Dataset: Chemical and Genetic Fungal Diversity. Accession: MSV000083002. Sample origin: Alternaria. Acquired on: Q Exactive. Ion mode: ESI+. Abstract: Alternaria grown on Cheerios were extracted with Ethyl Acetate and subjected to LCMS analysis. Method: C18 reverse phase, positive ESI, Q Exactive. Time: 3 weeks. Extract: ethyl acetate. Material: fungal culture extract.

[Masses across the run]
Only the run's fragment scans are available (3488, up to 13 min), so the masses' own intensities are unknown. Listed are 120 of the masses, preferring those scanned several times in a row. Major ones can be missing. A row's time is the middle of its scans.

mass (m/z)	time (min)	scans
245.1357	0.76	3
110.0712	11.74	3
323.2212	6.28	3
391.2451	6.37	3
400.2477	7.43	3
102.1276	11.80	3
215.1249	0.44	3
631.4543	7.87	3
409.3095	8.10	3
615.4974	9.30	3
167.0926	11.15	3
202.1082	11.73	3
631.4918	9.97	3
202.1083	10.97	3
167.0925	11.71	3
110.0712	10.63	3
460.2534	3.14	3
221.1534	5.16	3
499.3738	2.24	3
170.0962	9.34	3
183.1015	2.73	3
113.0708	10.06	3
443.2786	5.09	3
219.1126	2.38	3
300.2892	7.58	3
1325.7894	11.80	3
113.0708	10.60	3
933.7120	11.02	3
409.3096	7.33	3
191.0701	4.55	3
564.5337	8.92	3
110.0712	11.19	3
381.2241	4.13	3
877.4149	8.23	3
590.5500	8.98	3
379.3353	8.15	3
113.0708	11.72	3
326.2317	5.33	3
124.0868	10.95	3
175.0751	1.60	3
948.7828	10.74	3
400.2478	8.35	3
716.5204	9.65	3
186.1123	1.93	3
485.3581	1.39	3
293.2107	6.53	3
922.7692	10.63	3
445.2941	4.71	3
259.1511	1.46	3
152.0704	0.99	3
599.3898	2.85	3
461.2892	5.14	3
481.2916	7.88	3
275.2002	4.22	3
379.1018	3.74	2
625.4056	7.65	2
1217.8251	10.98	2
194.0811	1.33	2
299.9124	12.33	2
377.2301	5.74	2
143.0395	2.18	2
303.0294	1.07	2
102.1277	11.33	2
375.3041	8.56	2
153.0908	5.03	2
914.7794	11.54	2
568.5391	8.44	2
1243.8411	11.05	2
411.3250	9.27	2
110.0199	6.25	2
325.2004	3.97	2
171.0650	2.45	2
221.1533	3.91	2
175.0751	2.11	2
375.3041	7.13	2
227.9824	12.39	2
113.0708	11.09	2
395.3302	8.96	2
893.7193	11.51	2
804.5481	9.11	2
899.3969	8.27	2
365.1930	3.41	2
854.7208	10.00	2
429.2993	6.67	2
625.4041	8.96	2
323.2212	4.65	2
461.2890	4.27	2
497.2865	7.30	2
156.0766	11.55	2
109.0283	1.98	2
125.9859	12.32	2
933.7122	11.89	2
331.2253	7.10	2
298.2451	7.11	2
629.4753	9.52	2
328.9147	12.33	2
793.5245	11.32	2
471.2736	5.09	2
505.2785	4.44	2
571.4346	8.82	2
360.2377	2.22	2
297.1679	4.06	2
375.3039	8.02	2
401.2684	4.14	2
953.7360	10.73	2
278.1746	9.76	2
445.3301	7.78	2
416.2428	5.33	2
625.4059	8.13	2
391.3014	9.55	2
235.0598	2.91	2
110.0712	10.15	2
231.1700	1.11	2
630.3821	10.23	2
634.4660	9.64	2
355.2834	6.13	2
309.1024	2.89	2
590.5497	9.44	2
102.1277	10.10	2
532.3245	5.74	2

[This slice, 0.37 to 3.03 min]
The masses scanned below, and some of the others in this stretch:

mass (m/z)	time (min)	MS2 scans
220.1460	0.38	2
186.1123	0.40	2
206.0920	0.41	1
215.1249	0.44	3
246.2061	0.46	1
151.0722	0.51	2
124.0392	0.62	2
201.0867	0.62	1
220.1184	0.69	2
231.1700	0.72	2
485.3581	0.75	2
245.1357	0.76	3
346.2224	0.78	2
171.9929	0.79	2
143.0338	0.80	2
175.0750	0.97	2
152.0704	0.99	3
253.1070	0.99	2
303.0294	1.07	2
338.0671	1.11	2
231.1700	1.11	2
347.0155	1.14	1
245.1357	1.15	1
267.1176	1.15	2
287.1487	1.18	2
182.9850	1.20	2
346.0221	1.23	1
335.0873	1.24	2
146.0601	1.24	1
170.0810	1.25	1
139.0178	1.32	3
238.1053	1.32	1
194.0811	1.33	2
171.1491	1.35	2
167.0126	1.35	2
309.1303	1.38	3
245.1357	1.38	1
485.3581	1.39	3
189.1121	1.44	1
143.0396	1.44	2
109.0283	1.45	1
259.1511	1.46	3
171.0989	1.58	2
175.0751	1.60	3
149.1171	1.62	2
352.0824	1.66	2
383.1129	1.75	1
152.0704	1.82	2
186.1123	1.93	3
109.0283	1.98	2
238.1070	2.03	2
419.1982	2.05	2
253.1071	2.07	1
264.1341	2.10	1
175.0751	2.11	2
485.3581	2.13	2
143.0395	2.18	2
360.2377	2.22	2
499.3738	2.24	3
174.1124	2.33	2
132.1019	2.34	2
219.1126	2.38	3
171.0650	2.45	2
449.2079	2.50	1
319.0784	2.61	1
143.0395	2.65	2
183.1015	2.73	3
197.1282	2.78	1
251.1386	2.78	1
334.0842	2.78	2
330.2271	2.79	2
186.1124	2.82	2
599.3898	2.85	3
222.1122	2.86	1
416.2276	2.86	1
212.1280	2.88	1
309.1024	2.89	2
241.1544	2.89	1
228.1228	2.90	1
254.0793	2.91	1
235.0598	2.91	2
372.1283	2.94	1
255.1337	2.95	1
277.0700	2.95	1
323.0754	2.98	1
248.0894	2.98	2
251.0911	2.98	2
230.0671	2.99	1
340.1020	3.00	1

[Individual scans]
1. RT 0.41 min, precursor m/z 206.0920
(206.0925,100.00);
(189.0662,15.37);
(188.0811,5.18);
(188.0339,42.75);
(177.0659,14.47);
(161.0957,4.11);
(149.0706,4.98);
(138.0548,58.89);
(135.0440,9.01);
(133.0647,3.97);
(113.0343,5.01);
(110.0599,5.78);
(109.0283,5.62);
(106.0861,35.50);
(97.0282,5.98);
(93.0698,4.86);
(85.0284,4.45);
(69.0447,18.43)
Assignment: Likely formula C10H11N3O2 ([M+H]+, ion C10H12N3O2+). Estimated probability 0.84.
Assigned peaks:
69.0447: C3H5N2+
85.0284: C4H5O2+
93.0698: C7H9+
97.0282: C5H5O2+
109.0283: C6H5O2+
110.0599: C6H8NO+
113.0343: C4H5N2O2+
133.0647: C9H9O+
135.0440: C8H7O2+
138.0548: C7H8NO2+
149.0706: C8H9N2O+
177.0659: C9H9N2O2+
188.0811: C10H10N3O+
189.0662: C10H9N2O2+
206.0925: C10H12N3O2+ (precursor)

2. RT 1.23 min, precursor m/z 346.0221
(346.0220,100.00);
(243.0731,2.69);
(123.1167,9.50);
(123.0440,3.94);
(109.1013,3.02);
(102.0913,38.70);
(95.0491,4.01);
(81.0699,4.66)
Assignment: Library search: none. No confident formula. Small ions: 123.1167 C9H15+, 123.0440 C7H7O2+, 109.1013 C8H13+, 102.0913 C5H12NO+, 95.0491 C6H7O+, 81.0699 C6H9+.

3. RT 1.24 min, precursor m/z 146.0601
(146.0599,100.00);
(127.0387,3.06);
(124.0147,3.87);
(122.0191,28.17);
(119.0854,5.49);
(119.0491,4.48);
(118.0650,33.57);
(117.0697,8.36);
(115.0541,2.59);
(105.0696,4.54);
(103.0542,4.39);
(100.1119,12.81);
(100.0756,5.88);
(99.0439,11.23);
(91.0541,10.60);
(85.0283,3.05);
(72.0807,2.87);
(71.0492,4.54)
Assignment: Best ion formula, uncertain: C9H8NO+.

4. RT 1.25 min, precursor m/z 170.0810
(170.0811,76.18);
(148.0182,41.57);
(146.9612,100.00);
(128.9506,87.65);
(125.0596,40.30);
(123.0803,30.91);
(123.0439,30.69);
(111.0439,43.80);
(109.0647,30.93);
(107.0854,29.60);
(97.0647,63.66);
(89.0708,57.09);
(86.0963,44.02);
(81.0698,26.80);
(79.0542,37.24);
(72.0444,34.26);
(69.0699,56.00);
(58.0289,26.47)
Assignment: Ion formula C8H12NO3+; adduct and structure open. Estimated probability 0.99.
Assigned peaks:
58.0289: C2H4NO+
69.0699: C5H9+
72.0444: C3H6NO+
79.0542: C6H7+
81.0698: C6H9+
86.0963: C5H12N+
97.0647: C6H9O+
109.0647: C7H9O+
111.0439: C6H7O2+
123.0439: C7H7O2+
125.0596: C7H9O2+
170.0811: C8H12NO3+ (precursor)

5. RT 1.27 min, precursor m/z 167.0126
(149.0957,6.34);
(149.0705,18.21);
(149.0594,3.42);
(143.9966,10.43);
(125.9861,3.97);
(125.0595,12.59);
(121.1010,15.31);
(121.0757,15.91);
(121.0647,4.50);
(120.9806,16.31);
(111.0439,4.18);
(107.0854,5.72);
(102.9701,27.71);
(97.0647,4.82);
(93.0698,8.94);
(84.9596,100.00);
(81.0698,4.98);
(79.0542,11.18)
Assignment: Reads as inorganic or metal-containing ion. This scan alone may not settle the call. Estimated probability 0.78.

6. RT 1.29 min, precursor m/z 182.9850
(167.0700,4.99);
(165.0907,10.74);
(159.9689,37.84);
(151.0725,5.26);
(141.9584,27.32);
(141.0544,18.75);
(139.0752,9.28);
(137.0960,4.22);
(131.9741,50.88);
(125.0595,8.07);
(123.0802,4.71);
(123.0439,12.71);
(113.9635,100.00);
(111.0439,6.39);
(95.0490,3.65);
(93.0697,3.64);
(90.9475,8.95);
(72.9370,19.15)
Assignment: Reads as iron adduct ion (FeC5H7N2O2+). This scan alone may not settle the call. Estimated probability 0.92.

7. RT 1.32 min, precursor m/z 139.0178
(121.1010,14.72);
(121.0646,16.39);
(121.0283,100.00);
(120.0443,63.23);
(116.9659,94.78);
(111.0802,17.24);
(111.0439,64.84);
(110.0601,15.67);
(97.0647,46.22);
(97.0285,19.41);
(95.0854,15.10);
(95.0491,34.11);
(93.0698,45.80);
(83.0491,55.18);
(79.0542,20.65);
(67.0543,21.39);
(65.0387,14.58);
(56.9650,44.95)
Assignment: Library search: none. No confident formula. Small ions: 65.0387 C5H5+.

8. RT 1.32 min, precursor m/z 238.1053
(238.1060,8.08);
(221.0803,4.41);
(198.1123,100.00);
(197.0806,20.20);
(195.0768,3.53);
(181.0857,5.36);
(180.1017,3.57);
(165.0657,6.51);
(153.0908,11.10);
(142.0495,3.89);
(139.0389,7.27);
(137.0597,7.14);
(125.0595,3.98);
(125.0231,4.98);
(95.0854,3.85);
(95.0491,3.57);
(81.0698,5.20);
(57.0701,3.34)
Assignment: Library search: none. No confident formula. Small ions: 153.0908 C9H13O2+, 81.0698 C6H9+.

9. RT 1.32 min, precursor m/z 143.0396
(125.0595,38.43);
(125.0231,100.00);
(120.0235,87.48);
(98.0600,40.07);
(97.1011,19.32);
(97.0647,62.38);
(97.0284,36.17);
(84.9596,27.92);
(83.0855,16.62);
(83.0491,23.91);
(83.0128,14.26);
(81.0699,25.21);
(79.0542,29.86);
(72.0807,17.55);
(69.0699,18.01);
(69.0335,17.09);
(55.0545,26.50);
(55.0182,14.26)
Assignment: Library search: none. No confident formula. Small ions: 98.0600 C5H8NO+, 97.0647 C6H9O+, 83.0491 C5H7O+, 81.0699 C6H9+, 79.0542 C6H7+, 69.0699 C5H9+, 69.0335 C4H5O+.

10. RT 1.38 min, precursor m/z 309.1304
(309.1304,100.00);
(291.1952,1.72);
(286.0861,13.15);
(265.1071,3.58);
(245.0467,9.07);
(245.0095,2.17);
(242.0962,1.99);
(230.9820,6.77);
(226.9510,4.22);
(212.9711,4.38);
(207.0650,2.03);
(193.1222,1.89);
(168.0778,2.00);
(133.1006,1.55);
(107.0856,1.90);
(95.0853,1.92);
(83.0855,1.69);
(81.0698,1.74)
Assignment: Best ion formula, uncertain: C14H22NaO6+. This scan alone may not settle the call.

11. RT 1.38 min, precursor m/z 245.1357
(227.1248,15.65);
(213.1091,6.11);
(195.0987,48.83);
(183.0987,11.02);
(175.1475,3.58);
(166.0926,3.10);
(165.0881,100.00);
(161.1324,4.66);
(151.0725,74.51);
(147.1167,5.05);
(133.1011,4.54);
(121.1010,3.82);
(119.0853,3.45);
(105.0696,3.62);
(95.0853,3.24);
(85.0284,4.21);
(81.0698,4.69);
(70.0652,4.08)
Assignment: Best ion formula, uncertain: C8H17N6O3+. Estimated probability 0.56.
Assigned peaks:
70.0652: C4H8N+
85.0284: C4H5O2+
165.0881: C6H9N6+
183.0987: C6H11N6O+
195.0987: C7H11N6O+
213.1091: C7H13N6O2+
227.1248: C8H15N6O2+

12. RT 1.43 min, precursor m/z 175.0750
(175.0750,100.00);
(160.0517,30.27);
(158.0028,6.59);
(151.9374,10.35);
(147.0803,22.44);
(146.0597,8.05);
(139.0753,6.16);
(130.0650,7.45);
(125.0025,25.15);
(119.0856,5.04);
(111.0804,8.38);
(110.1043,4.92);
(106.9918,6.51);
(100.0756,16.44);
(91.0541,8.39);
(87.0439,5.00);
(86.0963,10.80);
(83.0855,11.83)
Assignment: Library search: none. No confident formula. Losses from the precursor: CO to 147.0803. Small ions: 130.0650 C9H8N+, 119.0856 C9H11+, 111.0804 C7H11O+, 100.0756 C5H10NO+, 91.0541 C7H7+, 86.0963 C5H12N+.

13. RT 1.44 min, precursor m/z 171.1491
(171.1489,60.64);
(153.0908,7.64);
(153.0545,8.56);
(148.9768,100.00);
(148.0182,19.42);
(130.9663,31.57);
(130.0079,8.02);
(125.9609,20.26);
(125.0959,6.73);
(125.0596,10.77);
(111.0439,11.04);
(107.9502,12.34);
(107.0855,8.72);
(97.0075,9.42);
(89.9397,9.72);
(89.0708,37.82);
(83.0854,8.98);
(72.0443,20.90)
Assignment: Best ion formula, uncertain: C9H19N2O+.

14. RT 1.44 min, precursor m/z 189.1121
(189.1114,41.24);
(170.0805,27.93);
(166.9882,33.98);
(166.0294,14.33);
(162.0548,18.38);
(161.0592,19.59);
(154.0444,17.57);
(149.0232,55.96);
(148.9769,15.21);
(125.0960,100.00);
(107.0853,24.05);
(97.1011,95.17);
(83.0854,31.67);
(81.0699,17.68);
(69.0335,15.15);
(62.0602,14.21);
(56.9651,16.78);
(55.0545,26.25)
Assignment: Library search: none. No confident formula. Losses from the precursor: CH2O2 + H2O to 125.0960. Small ions: 125.0960 C8H13O+, 97.1011 C7H13+, 83.0854 C6H11+, 81.0699 C6H9+, 69.0335 C4H5O+, 55.0545 C4H7+.

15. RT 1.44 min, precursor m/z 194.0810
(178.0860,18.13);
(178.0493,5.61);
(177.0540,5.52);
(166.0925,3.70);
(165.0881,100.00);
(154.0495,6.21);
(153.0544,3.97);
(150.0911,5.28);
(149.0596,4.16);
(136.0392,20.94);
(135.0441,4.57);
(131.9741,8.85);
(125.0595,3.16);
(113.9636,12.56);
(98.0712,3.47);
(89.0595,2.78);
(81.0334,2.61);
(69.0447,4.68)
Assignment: Ion formula C10H12NO3+; adduct and structure open. This scan alone may not settle the call. Much of the strong signal is not assigned to this ion.

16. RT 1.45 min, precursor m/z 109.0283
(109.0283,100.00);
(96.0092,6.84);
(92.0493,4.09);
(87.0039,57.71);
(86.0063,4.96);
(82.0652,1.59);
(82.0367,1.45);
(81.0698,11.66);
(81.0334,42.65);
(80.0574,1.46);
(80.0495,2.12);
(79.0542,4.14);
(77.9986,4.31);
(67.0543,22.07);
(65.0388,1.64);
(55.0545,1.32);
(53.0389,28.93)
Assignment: Ion formula C6H5O2+; adduct and structure open.

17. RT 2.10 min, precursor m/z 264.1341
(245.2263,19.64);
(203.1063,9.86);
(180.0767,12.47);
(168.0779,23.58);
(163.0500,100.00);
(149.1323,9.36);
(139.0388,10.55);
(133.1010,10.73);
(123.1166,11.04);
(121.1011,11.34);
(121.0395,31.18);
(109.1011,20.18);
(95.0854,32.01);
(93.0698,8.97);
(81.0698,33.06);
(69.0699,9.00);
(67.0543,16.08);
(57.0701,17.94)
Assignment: Best ion formula, uncertain: C13H18N3O3+. Another ion of the same compound would help confirm this. Estimated probability 0.54.
Assigned peaks:
57.0701: C4H9+
67.0543: C5H7+
69.0699: C5H9+
81.0698: C6H9+
93.0698: C7H9+
95.0854: C7H11+
109.1011: C8H13+
121.0395: C6H5N2O+
123.1166: C9H15+
133.1010: C10H13+
139.0388: C7H7O3+
149.1323: C11H17+
163.0500: C8H7N2O2+
168.0779: C9H12O3+•
180.0767: C8H10N3O2+

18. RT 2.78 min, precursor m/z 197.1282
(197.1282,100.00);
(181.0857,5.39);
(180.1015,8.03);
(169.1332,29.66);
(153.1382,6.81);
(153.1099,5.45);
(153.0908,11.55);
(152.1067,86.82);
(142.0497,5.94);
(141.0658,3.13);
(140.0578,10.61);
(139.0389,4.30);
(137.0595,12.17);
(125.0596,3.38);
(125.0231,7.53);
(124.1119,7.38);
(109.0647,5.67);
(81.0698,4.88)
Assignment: Ion formula C10H17N2O2+; adduct and structure open. Estimated probability 1.00.
Assigned peaks:
81.0698: C6H9+
109.0647: C7H9O+
124.1119: C8H14N+
137.0595: C8H9O2+
140.0578: C6H8N2O2+•
152.1067: C9H14NO+
153.0908: C9H13O2+
153.1382: C9H17N2+
169.1332: C9H17N2O+
180.1015: C10H14NO2+
197.1282: C10H17N2O2+ (precursor)

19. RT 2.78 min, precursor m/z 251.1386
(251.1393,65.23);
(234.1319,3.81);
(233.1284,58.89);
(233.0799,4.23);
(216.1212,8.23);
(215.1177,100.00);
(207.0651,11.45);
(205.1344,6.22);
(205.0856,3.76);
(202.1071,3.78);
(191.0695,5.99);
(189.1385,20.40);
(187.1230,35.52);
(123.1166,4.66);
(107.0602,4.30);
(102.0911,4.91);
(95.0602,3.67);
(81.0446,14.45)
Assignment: Likely formula C13H18N2O3 ([M+H]+, ion C13H19N2O3+). Estimated probability 0.82.
Assigned peaks:
81.0446: C4H5N2+
102.0911: C5H12NO+
107.0602: C6H7N2+
123.1166: C9H15+
187.1230: C12H15N2+
189.1385: C12H17N2+
191.0695: C11H11O3+
215.1177: C13H15N2O+
233.1284: C13H17N2O2+
251.1393: C13H19N2O3+ (precursor)

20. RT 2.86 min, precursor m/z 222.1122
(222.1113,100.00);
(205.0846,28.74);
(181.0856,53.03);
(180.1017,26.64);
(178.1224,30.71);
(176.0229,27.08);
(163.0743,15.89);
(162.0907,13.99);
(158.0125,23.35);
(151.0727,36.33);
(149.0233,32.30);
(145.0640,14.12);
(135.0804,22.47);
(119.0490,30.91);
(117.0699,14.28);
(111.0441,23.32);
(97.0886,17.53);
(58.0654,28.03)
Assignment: Ion formula C12H16NO3+; adduct and structure open. Estimated probability 0.99.
Assigned peaks:
58.0654: C3H8N+
111.0441: C6H7O2+
117.0699: C9H9+
119.0490: C8H7O+
135.0804: C9H11O+
145.0640: C10H9O+
149.0233: C8H5O3+
162.0907: C10H12NO+
163.0743: C10H11O2+
178.1224: C11H16NO+
180.1017: C10H14NO2+
181.0856: C10H13O3+
222.1113: C12H16NO3+ (precursor)

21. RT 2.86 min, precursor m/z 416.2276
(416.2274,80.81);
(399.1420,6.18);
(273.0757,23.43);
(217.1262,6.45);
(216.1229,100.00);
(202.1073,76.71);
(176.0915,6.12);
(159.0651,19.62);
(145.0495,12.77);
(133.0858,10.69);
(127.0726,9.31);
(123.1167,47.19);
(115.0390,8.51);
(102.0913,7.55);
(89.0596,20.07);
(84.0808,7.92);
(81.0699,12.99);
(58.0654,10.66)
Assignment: Likely formula C20H33NO8 ([M+H]+, ion C20H34NO8+). Estimated probability 0.94.
Assigned peaks:
58.0654: C3H8N+
81.0699: C6H9+
84.0808: C5H10N+
89.0596: C4H9O2+
102.0913: C5H12NO+
115.0390: C5H7O3+
123.1167: C9H15+
133.0858: C6H13O3+
145.0495: C6H9O4+
159.0651: C7H11O4+
176.0915: C7H14NO4+
202.1073: C9H16NO4+
216.1229: C10H18NO4+
416.2274: C20H34NO8+ (precursor)

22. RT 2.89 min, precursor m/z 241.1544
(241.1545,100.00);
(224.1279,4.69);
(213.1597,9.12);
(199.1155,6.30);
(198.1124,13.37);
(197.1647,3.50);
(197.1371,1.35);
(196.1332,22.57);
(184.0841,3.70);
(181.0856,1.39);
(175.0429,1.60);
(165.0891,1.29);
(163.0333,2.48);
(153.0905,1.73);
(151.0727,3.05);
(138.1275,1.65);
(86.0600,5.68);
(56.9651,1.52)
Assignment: Best ion formula, uncertain: C12H21N2O3+. Estimated probability 0.77.
Assigned peaks:
86.0600: C4H8NO+
138.1275: C9H16N+
153.0905: C9H13O2+
181.0856: C10H13O3+
184.0841: C8H12N2O3+•
196.1332: C11H18NO2+
197.1647: C11H21N2O+
198.1124: C10H16NO3+
213.1597: C11H21N2O2+
224.1279: C12H18NO3+
241.1545: C12H21N2O3+ (precursor)

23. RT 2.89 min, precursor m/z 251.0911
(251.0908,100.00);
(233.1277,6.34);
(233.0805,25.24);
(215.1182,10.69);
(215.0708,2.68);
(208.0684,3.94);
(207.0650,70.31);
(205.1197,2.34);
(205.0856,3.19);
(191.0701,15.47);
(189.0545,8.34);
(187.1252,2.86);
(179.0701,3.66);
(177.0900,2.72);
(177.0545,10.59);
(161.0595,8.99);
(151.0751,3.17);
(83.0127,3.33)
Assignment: Likely formula C13H14O5 ([M+H]+, ion C13H15O5+). Estimated probability 0.97.
Assigned peaks:
83.0127: C4H3O2+
151.0751: C9H11O2+
161.0595: C10H9O2+
177.0545: C10H9O3+
179.0701: C10H11O3+
189.0545: C11H9O3+
191.0701: C11H11O3+
205.0856: C12H13O3+
207.0650: C11H11O4+
233.0805: C13H13O4+
251.0908: C13H15O5+ (precursor)

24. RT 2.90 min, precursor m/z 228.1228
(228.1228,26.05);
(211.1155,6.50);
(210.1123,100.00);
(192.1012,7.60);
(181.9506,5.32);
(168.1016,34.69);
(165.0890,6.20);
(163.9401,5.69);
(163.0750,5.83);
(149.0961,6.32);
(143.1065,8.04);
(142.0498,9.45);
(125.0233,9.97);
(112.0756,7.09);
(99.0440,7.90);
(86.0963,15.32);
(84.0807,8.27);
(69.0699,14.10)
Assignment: Likely formula C11H17NO4 ([M+H]+, ion C11H18NO4+). Estimated probability 0.81.
Assigned peaks:
69.0699: C5H9+
84.0807: C5H10N+
86.0963: C5H12N+
99.0440: C5H7O2+
112.0756: C6H10NO+
125.0233: C6H5O3+
142.0498: C6H8NO3+
143.1065: C8H15O2+
149.0961: C10H13O+
163.0750: C10H11O2+
168.1016: C9H14NO2+
192.1012: C11H14NO2+
210.1123: C11H16NO3+
228.1228: C11H18NO4+ (precursor)

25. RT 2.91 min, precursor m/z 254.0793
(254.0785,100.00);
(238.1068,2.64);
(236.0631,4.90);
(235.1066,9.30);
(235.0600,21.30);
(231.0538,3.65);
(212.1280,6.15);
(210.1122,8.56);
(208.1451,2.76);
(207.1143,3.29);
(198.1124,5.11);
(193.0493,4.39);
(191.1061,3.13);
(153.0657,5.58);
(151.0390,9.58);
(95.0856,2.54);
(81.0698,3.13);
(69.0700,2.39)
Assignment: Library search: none. No confident formula. Small ions: 95.0856 C7H11+, 81.0698 C6H9+, 69.0700 C5H9+.

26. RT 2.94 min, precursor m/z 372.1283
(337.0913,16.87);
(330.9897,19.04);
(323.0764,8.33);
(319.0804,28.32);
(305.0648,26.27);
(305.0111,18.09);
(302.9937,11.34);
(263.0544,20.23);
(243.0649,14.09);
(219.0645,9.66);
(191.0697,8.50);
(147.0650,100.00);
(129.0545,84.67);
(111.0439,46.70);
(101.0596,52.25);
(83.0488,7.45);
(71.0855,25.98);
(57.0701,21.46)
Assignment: Likely formula C16H18O9 ([M+NH4]+, ion C16H22NO9+). Estimated probability 0.95.
Assigned peaks:
57.0701: C4H9+
71.0855: C5H11+
83.0488: C5H7O+
101.0596: C5H9O2+
111.0439: C6H7O2+
129.0545: C6H9O3+
147.0650: C6H11O4+
191.0697: C11H11O3+
219.0645: C12H11O4+
243.0649: C14H11O4+
263.0544: C13H11O6+
305.0648: C15H13O7+
319.0804: C16H15O7+
323.0764: C15H15O8+
337.0913: C16H17O8+

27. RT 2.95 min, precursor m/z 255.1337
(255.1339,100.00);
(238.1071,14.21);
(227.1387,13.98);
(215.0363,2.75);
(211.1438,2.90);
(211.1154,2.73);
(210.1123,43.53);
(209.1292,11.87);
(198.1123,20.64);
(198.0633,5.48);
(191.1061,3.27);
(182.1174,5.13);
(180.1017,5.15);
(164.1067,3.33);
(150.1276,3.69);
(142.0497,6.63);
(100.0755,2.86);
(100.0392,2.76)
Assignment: Likely formula C12H18N2O4 ([M+H]+, ion C12H19N2O4+). Estimated probability 0.82.
Assigned peaks:
100.0392: C4H6NO2+
100.0755: C5H10NO+
142.0497: C6H8NO3+
150.1276: C10H16N+
164.1067: C10H14NO+
180.1017: C10H14NO2+
182.1174: C10H16NO2+
198.0633: C8H10N2O4+•
198.1123: C10H16NO3+
210.1123: C11H16NO3+
211.1438: C11H19N2O2+
227.1387: C11H19N2O3+
238.1071: C12H16NO4+
255.1339: C12H19N2O4+ (precursor)

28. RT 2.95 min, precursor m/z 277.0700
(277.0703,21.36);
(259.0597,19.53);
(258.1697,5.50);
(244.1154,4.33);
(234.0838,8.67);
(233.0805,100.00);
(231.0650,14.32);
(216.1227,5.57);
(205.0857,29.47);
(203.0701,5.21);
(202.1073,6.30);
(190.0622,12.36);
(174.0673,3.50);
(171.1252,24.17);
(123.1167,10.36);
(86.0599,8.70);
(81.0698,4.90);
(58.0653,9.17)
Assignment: Likely formula C14H12O6 ([M+H]+, ion C14H13O6+). Estimated probability 0.90.
Assigned peaks:
81.0698: C6H9+
190.0622: C11H10O3+•
203.0701: C12H11O3+
205.0857: C12H13O3+
231.0650: C13H11O4+
233.0805: C13H13O4+
259.0597: C14H11O5+
277.0703: C14H13O6+ (precursor)

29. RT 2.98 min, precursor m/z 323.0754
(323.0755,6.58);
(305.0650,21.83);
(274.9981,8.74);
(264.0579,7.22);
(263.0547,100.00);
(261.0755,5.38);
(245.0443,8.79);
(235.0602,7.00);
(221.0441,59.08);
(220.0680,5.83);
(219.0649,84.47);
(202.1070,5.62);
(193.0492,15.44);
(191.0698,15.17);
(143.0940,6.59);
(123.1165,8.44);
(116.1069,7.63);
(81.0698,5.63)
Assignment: Ion formula C15H15O8+; adduct and structure open. Estimated probability 1.00.
Assigned peaks:
81.0698: C6H9+
191.0698: C11H11O3+
193.0492: C10H9O4+
219.0649: C12H11O4+
221.0441: C11H9O5+
235.0602: C12H11O5+
245.0443: C13H9O5+
261.0755: C14H13O5+
263.0547: C13H11O6+
305.0650: C15H13O7+
323.0755: C15H15O8+ (precursor)

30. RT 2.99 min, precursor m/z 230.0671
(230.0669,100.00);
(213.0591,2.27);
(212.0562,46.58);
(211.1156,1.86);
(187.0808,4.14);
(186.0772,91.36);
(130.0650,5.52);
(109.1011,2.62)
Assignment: Best ion formula, uncertain: C10H8N5O2+. Estimated probability 0.69.
Assigned peaks:
186.0772: C9H8N5+
212.0562: C10H6N5O+
230.0669: C10H8N5O2+ (precursor)
Possible structures for C10H7N5O2 [M+H]+ (probability):
Fusatinic acid, O=C(O)c1ccn(-c2ncnc3nc[nH]c23)c1: 38%
none of these: 62%

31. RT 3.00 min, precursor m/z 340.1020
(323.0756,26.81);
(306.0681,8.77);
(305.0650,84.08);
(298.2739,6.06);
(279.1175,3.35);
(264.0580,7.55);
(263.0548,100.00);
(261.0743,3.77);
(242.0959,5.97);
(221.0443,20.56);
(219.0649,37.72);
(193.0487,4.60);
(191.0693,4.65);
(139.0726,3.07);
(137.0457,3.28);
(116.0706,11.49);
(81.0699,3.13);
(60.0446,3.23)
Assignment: Likely formula C15H14O8 ([M+NH4]+, ion C15H18NO8+). Estimated probability 0.98.
Assigned peaks:
191.0693: C11H11O3+
193.0487: C10H9O4+
219.0649: C12H11O4+
221.0443: C11H9O5+
263.0548: C13H11O6+
305.0650: C15H13O7+
323.0756: C15H15O8+

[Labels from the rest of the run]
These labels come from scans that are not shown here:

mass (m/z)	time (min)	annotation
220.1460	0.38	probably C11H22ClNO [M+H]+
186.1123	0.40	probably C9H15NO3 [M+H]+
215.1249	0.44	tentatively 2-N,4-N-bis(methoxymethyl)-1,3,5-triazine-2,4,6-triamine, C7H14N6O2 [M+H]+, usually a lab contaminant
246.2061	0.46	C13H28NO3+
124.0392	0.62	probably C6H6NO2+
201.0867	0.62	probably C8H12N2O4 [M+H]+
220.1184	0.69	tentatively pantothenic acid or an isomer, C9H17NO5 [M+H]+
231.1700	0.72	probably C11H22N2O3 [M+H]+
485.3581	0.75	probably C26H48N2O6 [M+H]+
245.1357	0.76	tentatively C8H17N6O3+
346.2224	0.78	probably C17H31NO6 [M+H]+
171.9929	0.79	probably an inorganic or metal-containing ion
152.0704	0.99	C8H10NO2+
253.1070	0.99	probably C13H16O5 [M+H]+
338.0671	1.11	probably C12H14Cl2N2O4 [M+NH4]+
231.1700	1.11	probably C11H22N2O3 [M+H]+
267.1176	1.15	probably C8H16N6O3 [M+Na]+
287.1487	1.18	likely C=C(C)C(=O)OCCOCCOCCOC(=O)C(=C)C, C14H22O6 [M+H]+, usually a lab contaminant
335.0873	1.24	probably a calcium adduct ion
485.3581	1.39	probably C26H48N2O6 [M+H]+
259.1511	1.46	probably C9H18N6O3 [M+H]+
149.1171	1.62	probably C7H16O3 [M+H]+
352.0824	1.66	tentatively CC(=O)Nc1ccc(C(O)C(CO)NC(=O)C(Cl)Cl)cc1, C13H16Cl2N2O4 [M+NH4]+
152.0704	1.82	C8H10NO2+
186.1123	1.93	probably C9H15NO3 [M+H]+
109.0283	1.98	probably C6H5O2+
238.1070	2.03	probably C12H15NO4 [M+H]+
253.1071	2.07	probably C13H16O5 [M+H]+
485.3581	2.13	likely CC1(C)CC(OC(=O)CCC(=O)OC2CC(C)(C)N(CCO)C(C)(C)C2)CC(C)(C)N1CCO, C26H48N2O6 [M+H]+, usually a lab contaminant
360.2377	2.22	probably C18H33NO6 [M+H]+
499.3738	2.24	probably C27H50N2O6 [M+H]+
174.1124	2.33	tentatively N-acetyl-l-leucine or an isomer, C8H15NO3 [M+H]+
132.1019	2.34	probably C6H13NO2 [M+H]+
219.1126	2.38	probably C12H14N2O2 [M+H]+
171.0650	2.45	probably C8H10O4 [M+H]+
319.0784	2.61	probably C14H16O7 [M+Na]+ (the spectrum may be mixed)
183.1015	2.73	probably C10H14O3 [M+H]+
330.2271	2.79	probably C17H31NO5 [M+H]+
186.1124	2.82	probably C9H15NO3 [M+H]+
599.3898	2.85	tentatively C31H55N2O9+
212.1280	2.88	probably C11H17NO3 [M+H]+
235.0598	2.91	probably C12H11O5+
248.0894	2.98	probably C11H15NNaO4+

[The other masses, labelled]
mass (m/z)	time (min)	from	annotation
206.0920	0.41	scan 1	probably C10H11N3O2 [M+H]+
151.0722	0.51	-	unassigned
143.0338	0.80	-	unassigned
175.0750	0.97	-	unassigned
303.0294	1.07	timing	probably [M+H-H2O]+ of the molecule that gives 338.0671 (C12H14Cl2N2O4)
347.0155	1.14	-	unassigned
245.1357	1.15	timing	probably [M+H]+ of the molecule that gives 267.1176 (C8H16N6O3)
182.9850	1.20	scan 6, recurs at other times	probably an iron adduct ion (perhaps background, or a peak's tail)
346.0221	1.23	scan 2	unassigned
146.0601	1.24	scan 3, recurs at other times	tentatively C9H8NO+ (perhaps background, or a peak's tail)
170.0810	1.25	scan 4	C8H12NO3+
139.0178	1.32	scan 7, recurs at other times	unassigned (perhaps background, or a peak's tail)
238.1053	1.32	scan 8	unassigned
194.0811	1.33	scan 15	probably C10H12NO3+ (the spectrum may be mixed)
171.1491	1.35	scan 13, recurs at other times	tentatively C9H19N2O+ (perhaps background, or a peak's tail)
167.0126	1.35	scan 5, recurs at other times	probably an inorganic or metal-containing ion (perhaps background, or a peak's tail)
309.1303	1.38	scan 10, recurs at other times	tentatively C14H22NaO6+ (perhaps background, or a peak's tail)
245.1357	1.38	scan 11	tentatively C8H17N6O3+
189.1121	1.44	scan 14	unassigned
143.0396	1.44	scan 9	unassigned
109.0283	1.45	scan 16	probably C6H5O2+
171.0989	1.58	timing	probably [M+Na]+ of the molecule that gives 149.1171 (C7H16O3)
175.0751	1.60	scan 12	unassigned
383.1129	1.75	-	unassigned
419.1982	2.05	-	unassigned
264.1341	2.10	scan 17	tentatively C13H18N3O3+
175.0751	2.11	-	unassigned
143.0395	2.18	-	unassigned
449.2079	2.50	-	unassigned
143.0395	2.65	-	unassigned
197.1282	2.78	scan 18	C10H17N2O2+
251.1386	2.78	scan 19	probably C13H18N2O3 [M+H]+
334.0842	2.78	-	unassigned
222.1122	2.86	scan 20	C12H16NO3+
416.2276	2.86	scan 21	probably C20H33NO8 [M+H]+
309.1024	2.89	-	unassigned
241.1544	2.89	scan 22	tentatively C12H21N2O3+
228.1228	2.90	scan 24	probably C11H17NO4 [M+H]+
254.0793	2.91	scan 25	unassigned
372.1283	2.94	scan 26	probably C16H18O9 [M+NH4]+
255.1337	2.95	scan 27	probably C12H18N2O4 [M+H]+
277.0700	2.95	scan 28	probably C14H12O6 [M+H]+
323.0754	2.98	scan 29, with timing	probably [M+H]+ of the molecule that gives 340.1020 (C15H14O8)
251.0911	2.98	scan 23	probably C13H14O5 [M+H]+
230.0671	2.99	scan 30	tentatively C10H8N5O2+
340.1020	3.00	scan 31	probably C15H14O8 [M+NH4]+

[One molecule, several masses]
- At 1.11 min, 2 masses probably come from one molecule, C12H14Cl2N2O4: 338.0671 [M+NH4]+ and 303.0294 [M+H-H2O]+.
- At 1.15 min, 2 masses probably come from one molecule, C8H16N6O3: 267.1176 [M+Na]+ and 245.1357 [M+H]+.
- At 1.62 min, 2 masses probably come from one molecule, C7H16O3: 149.1171 [M+H]+ and 171.0989 [M+Na]+.
- At 3.00 min, 2 masses probably come from one molecule, C15H14O8: 340.1020 [M+NH4]+ and 323.0754 [M+H]+.